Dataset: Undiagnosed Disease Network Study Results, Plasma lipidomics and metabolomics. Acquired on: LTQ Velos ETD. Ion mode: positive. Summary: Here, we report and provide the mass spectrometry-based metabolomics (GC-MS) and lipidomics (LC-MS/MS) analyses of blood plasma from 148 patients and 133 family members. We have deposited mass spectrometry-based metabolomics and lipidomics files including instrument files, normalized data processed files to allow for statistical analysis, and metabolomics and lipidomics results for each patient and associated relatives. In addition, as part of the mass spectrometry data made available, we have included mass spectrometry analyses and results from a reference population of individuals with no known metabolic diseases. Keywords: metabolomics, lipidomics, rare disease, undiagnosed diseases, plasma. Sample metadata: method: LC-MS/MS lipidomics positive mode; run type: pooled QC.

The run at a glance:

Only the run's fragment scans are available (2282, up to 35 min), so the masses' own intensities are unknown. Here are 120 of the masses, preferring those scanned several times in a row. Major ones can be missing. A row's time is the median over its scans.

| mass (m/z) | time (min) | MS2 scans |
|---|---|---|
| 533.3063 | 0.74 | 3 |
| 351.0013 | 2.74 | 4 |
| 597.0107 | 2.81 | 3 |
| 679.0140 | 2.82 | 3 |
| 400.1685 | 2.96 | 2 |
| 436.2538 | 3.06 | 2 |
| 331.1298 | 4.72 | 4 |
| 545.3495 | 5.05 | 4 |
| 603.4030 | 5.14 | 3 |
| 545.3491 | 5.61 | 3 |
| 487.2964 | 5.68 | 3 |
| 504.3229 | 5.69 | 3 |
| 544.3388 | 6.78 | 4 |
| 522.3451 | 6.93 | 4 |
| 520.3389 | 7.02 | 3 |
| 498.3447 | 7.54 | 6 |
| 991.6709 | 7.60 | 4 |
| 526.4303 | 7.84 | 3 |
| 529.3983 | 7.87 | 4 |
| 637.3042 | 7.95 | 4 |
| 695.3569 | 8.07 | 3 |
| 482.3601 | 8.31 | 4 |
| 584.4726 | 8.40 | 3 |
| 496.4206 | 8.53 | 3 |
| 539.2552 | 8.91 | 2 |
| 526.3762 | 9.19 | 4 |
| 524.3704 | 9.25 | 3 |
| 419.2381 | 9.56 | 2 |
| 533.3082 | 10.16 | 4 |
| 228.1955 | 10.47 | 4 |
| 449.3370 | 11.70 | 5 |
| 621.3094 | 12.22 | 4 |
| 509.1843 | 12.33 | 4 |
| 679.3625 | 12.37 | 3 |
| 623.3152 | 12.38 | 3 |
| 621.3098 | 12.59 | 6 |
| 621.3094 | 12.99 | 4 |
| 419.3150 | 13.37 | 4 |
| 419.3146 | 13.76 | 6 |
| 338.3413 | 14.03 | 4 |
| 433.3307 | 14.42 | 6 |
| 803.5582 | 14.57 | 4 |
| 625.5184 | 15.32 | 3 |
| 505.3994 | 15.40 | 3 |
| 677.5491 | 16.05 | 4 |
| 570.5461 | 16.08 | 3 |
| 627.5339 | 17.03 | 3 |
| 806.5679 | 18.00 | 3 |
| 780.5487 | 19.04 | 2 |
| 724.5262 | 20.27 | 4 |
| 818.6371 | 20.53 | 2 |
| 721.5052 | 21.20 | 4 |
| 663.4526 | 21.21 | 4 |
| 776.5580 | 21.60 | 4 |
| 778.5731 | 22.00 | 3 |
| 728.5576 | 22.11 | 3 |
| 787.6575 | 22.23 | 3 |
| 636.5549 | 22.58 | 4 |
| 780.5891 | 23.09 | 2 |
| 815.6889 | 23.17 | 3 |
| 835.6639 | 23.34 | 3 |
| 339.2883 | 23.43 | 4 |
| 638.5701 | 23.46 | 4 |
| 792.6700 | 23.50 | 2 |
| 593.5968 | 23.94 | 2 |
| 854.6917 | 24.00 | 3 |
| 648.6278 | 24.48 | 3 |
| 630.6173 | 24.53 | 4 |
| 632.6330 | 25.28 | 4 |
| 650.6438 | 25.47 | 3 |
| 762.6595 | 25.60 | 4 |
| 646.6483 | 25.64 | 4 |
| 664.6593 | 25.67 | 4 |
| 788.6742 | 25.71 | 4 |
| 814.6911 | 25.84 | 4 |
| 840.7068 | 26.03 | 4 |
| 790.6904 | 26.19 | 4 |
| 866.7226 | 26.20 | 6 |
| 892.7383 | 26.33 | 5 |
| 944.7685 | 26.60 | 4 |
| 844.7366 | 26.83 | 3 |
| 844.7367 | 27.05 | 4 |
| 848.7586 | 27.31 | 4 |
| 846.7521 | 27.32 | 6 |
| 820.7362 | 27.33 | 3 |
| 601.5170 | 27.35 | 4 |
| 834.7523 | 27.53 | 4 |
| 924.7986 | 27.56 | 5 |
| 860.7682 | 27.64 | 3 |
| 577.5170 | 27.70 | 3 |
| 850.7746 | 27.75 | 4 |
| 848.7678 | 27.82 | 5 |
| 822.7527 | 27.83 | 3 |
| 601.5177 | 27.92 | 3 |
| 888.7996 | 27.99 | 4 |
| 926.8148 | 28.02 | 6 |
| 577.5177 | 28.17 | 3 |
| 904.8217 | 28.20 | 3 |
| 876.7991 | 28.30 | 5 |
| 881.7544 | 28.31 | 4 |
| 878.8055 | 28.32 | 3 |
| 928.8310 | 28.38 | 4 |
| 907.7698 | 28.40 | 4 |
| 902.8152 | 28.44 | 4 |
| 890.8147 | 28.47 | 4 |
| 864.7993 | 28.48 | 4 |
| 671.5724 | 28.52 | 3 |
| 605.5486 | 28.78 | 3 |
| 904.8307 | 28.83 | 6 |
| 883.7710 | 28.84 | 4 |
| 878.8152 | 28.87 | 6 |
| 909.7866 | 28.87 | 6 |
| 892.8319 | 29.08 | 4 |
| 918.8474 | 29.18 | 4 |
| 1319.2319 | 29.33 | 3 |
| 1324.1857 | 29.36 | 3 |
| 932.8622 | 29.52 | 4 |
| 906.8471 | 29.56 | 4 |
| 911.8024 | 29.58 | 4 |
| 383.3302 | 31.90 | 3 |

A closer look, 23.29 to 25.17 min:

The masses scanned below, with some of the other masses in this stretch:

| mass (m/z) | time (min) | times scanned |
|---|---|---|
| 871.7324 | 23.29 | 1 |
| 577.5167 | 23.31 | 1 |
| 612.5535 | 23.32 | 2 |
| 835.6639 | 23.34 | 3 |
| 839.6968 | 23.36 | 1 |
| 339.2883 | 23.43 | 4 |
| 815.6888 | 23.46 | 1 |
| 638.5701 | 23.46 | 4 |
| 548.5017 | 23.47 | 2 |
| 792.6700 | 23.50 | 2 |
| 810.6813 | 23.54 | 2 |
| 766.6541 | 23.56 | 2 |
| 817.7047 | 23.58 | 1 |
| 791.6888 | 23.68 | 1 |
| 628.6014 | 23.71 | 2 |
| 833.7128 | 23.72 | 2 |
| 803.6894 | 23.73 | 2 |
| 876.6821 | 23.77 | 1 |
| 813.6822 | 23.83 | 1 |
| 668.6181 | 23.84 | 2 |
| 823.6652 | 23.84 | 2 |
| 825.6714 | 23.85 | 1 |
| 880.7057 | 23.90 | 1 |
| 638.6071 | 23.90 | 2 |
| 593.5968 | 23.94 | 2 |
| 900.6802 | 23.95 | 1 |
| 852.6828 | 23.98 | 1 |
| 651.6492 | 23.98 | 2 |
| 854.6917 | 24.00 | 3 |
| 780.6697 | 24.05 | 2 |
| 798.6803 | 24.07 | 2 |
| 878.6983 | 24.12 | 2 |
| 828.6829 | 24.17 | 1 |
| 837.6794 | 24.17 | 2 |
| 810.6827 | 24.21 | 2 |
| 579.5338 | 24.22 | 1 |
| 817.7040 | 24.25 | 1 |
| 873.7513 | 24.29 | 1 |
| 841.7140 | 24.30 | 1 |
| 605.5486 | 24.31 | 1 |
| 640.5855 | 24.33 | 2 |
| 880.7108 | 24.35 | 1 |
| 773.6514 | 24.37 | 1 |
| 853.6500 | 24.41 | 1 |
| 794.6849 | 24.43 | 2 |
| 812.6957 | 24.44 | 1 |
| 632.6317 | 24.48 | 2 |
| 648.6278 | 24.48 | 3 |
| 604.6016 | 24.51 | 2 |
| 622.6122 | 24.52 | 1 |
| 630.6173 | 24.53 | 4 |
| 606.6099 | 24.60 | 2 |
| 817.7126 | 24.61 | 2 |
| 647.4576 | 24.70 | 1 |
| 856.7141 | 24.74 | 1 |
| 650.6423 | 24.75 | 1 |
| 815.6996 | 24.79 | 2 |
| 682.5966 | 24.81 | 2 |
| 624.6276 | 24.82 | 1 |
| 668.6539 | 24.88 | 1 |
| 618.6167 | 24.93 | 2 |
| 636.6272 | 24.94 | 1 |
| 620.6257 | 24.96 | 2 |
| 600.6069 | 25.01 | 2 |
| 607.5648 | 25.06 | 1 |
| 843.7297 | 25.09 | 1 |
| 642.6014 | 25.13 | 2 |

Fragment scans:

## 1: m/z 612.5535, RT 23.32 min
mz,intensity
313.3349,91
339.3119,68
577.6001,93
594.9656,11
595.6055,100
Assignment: Tentative composition C37H74NO5+.

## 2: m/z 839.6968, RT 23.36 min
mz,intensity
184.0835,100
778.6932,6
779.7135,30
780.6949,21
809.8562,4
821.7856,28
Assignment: Probably SM 44:3;O2, C49H95N2O6P, as [M+H]+. A better scan would help confirm this. Confidence 0.74.
Peaks:
184.0835 C8H12N2O3+•

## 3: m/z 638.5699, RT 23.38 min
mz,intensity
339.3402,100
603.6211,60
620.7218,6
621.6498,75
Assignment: Ion formula C39H76NO5+; adduct and structure open. A better scan would help confirm this. Some main peaks are unassigned, so the spectrum may be mixed.

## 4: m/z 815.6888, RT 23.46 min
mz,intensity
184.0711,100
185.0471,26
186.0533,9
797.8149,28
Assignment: Tentative composition C47H94N2O6P+. What was isolated is the M+2 isotope of that ion.

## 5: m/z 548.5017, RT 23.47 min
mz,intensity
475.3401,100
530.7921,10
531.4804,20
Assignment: Ion formula C35H66NO3+; adduct and structure open. A better scan would help confirm this. Some main peaks are unassigned, so the spectrum may be mixed.

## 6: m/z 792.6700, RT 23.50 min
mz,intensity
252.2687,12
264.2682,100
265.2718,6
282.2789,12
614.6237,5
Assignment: Probably HexCer 42:2;O2, C48H91NO8, as [M+H-H2O]+. Confidence 0.82.
Peaks:
252.2687 C17H34N+
264.2682 C18H34N+
282.2789 C18H36NO+
614.6237 C42H80NO+

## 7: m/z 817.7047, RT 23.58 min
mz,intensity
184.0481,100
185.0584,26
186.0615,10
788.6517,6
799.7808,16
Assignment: Tentative composition C47H96N2O6P+. What was isolated is the M+2 isotope of that ion.

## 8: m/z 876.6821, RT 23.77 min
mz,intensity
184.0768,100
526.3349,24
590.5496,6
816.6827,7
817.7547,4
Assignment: Tentative composition C52H95NO7P+.

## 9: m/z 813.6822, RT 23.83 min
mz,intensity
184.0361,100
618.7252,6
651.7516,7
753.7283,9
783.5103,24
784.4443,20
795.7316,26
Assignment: Likely formula C47H93N2O6P ([M+H]+, ion C47H94N2O6P+). Confidence 0.79. Class: Sphingolipids. A better scan would help confirm this.
Peaks:
184.0361 C4H11NO5P+

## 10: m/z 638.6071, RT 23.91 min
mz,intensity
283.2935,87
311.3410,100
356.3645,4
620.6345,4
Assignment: Tentative composition C40H80NO4+. A better scan would help confirm this. Some main peaks are unassigned, so the spectrum may be mixed.

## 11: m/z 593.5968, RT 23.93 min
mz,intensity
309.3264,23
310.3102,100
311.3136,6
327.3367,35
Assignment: [M+H]+ of C38H76N2O2; probably CCCCCCCCCCCCCCCCCC(=O)NCCNC(=O)CCCCCCCCCCCCCCCCC or a near isomer. Confidence 0.75. Class: Fatty Acyls.
Peaks:
309.3264 C20H41N2+
310.3102 C20H40NO+
327.3367 C20H43N2O+

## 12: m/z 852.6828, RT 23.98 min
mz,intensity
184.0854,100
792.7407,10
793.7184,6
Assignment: Tentative composition C50H95NO7P+. Confidence 0.81. Class: Glycerophospholipids. A better scan would help confirm this.

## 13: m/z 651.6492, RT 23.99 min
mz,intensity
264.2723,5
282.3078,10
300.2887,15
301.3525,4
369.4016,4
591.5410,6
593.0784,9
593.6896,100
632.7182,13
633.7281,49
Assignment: Likely inorganic or metal-containing ion. A better scan would help confirm this. Confidence 0.78.

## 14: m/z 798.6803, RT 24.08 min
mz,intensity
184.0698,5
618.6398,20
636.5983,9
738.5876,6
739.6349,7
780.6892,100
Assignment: Tentative composition C47H92NO8+.

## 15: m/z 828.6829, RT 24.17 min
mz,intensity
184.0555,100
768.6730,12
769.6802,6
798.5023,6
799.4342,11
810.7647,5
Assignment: Ion formula C48H95NO7P+; adduct and structure open. A better scan would help confirm this. Some main peaks are unassigned, so the spectrum may be mixed.

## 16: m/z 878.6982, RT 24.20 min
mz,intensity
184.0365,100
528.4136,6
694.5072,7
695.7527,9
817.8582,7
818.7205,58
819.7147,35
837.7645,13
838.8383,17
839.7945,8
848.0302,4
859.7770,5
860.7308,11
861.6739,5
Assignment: Tentative composition C52H97NO7P+. A better scan would help confirm this.

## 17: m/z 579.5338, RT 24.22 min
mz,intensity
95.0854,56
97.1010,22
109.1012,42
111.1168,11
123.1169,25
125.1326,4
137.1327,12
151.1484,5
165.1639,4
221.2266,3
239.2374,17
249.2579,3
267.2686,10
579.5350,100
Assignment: Tentative composition C37H71O4+.
Peaks:
95.0854 C7H11+
97.1010 C7H13+
109.1012 C8H13+
111.1168 C8H15+
123.1169 C9H15+
125.1326 C9H17+
137.1327 C10H17+
151.1484 C11H19+
165.1639 C12H21+
221.2266 C16H29+
239.2374 C16H31O+
249.2579 C18H33+
267.2686 C18H35O+
579.5350 C37H71O4+ precursor

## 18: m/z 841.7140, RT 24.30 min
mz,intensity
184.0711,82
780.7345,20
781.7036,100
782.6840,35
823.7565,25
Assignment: Tentative composition C49H98N2O6P+.

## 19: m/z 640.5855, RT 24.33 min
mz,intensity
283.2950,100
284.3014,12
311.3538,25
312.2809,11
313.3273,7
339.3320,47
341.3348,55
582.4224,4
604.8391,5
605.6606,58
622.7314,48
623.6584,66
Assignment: Ion formula C39H78NO5+; adduct and structure open. A better scan would help confirm this. Some main peaks are unassigned, so the spectrum may be mixed.

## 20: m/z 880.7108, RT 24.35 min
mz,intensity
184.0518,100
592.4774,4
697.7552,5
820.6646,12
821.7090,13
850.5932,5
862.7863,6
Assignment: Tentative composition C52H99NO7P+. A better scan would help confirm this. Confidence 0.72.
Peaks:
697.7552 C50H97+

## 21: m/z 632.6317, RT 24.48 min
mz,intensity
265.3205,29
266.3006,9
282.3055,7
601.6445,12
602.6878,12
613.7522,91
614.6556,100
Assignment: Likely inorganic or metal-containing ion. A better scan would help confirm this. Confidence 0.78.

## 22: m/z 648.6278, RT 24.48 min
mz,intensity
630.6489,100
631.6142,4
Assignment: Ion formula C42H82NO3+; adduct and structure open. A better scan would help confirm this. Some main peaks are unassigned, so the spectrum may be mixed.

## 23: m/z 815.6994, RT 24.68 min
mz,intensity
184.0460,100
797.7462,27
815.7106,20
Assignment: Tentative composition C47H96N2O6P+. A better scan would help confirm this.

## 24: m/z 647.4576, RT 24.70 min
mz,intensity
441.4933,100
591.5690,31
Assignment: Ion formula C42H64O3P+; adduct and structure open. A better scan would help confirm this.

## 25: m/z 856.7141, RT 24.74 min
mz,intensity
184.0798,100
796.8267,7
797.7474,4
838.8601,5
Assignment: Tentative composition C50H99NO7P+. A better scan would help confirm this.

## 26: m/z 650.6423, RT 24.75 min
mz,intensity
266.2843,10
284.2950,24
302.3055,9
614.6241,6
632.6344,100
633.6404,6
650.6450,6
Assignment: A weak lead: Cer 42:1;O2, C42H83NO3, [M+H]+. Confidence 0.67.
Peaks:
266.2843 C18H36N+
284.2950 C18H38NO+
302.3055 C18H40NO2+
614.6241 C42H80NO+ (2 H2O lost)
632.6344 C42H82NO2+ (H2O lost)
650.6450 C42H84NO3+ precursor

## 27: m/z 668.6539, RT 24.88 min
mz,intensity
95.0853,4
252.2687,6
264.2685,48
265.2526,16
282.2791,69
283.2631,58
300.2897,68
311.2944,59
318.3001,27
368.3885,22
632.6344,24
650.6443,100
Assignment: Probably Cer 42:0;O3, C42H85NO4, as [M+H]+. Confidence 0.75.
Peaks:
95.0853 C7H11+
252.2687 C17H34N+
264.2685 C18H34N+
265.2526 C18H33O+
282.2791 C18H36NO+
283.2631 C18H35O2+
300.2897 C18H38NO2+
311.2944 C20H39O2+
318.3001 C18H40NO3+
368.3885 C24H50NO+
632.6344 C42H82NO2+ (2 H2O lost)
650.6443 C42H84NO3+ (H2O lost)

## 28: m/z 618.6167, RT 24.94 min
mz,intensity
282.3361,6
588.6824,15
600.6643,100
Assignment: Likely inorganic or metal-containing ion. Confidence 0.80.

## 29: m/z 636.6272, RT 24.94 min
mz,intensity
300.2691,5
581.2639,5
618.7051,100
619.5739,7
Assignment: Tentative composition C41H82NO3+. A better scan would help confirm this. Some main peaks are unassigned, so the spectrum may be mixed.

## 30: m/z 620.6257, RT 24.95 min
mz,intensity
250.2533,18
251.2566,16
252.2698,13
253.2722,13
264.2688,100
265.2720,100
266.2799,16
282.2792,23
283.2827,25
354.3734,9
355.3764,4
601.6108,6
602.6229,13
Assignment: Tentative composition C41H80NO2+. What was isolated is the M+2 isotope of that ion.

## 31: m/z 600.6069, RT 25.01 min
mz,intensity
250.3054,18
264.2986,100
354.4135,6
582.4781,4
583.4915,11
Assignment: Tentative composition C41H78NO+. A better scan would help confirm this. Some main peaks are unassigned, so the spectrum may be mixed.

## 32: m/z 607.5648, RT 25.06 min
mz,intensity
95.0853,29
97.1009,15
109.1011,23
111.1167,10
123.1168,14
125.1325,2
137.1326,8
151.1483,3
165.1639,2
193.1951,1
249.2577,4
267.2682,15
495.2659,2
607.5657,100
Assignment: Ion formula C39H75O4+; adduct and structure open. Confidence 1.00. Class: Glycerolipids.
Peaks:
95.0853 C7H11+
97.1009 C7H13+
109.1011 C8H13+
111.1167 C8H15+
123.1168 C9H15+
125.1325 C9H17+
137.1326 C10H17+
151.1483 C11H19+
165.1639 C12H21+
193.1951 C14H25+
249.2577 C18H33+
267.2682 C18H35O+
607.5657 C39H75O4+ precursor

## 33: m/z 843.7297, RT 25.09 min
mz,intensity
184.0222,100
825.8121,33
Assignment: Ion formula C49H100N2O6P+; adduct and structure open. A better scan would help confirm this. Some main peaks are unassigned, so the spectrum may be mixed.

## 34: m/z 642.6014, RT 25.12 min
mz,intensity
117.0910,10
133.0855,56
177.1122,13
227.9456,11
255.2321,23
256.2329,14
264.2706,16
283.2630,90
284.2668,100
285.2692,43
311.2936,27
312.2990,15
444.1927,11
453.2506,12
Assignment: Ion formula C39H80NO5+; adduct and structure open.

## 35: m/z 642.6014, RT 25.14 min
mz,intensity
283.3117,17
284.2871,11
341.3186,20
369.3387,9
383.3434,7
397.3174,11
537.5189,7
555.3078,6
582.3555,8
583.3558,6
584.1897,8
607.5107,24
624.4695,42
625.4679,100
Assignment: Tentative composition C39H80NO5+.

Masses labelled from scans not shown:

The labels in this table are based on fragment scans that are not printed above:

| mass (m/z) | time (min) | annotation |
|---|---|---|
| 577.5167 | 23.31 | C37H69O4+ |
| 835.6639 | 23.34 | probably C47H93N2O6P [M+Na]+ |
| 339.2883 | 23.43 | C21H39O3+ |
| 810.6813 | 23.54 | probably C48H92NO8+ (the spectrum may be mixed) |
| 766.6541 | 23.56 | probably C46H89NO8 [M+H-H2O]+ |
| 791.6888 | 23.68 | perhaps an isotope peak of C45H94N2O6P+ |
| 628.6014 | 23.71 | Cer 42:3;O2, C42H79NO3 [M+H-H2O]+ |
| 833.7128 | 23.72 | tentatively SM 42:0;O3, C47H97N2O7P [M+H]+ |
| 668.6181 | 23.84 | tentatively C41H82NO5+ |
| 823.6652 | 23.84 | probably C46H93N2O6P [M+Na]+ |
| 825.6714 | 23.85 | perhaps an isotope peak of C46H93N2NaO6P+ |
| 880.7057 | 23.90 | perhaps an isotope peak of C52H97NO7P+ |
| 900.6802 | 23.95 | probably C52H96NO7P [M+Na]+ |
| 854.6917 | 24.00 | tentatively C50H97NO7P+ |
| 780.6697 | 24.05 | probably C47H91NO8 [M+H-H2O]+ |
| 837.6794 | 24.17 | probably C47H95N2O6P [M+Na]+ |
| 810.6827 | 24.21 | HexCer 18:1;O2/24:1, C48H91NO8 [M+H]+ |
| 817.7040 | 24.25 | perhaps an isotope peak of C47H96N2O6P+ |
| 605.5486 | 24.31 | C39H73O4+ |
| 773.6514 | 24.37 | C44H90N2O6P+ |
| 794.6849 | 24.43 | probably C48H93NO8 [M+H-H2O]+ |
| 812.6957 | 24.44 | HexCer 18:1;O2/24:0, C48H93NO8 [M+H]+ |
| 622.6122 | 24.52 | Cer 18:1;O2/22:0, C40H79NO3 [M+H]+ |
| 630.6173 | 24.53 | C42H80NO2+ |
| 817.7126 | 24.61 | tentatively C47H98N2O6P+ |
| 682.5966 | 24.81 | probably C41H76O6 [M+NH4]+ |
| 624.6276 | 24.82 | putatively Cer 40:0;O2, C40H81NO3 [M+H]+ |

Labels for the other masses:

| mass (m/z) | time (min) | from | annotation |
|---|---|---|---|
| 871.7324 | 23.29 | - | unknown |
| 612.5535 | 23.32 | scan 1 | tentatively C37H74NO5+ |
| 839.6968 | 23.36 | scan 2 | likely SM 44:3;O2, C49H95N2O6P [M+H]+ |
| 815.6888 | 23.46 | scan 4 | perhaps an isotope peak of C47H94N2O6P+ |
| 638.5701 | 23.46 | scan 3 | probably C39H76NO5+ (the spectrum may be mixed) |
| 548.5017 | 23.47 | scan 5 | probably C35H66NO3+ (the spectrum may be mixed) |
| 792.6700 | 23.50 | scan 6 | likely HexCer 42:2;O2, C48H91NO8 [M+H-H2O]+ |
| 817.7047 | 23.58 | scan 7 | perhaps an isotope peak of C47H96N2O6P+ |
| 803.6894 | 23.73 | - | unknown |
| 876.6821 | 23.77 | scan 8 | tentatively C52H95NO7P+ |
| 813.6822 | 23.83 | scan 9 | probably C47H93N2O6P [M+H]+ |
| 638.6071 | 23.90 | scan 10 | tentatively C40H80NO4+ (the spectrum may be mixed) |
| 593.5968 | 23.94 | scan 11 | likely CCCCCCCCCCCCCCCCCC(=O)NCCNC(=O)CCCCCCCCCCCCCCCCC or an isomer, C38H76N2O2 [M+H]+, usually a lab contaminant |
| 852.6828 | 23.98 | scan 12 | tentatively C50H95NO7P+ |
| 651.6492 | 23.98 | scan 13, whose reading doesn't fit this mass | unknown |
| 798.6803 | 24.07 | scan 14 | tentatively C47H92NO8+ |
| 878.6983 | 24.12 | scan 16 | tentatively C52H97NO7P+ |
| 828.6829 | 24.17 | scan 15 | probably C48H95NO7P+ (the spectrum may be mixed) |
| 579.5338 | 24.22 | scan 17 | tentatively C37H71O4+ |
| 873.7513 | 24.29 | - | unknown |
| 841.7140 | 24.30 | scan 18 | tentatively C49H98N2O6P+ |
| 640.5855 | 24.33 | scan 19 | probably C39H78NO5+ (the spectrum may be mixed) |
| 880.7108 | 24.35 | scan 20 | tentatively C52H99NO7P+ |
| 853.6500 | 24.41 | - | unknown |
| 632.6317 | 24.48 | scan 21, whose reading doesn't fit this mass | unknown |
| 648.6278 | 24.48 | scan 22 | probably C42H82NO3+ (the spectrum may be mixed) |
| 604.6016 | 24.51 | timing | probably [M+H-H2O]+ of the molecule that gives 622.6122 (Cer 18:1;O2/22:0) |
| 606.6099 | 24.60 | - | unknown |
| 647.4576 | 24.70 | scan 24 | probably C42H64O3P+ |
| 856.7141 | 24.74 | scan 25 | tentatively C50H99NO7P+ |
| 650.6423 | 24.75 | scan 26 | tentatively Cer 42:1;O2, C42H83NO3 [M+H]+ |
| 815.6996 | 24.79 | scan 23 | tentatively C47H96N2O6P+ |
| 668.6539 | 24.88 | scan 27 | likely Cer 42:0;O3, C42H85NO4 [M+H]+ |
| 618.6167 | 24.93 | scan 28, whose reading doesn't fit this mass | unknown |
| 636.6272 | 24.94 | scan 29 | tentatively C41H82NO3+ (the spectrum may be mixed) |
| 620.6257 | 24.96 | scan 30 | perhaps an isotope peak of C41H80NO2+ |
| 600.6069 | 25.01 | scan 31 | tentatively C41H78NO+ (the spectrum may be mixed) |
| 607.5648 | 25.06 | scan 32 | C39H75O4+ |
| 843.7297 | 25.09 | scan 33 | probably C49H100N2O6P+ (the spectrum may be mixed) |
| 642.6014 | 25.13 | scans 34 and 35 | probably C39H80NO5+ |

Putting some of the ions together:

- At 24.52 min, 2 masses probably come from one molecule, Cer 18:1;O2/22:0 (C40H79NO3): 622.6122 [M+H]+ and 604.6016 [M+H-H2O]+.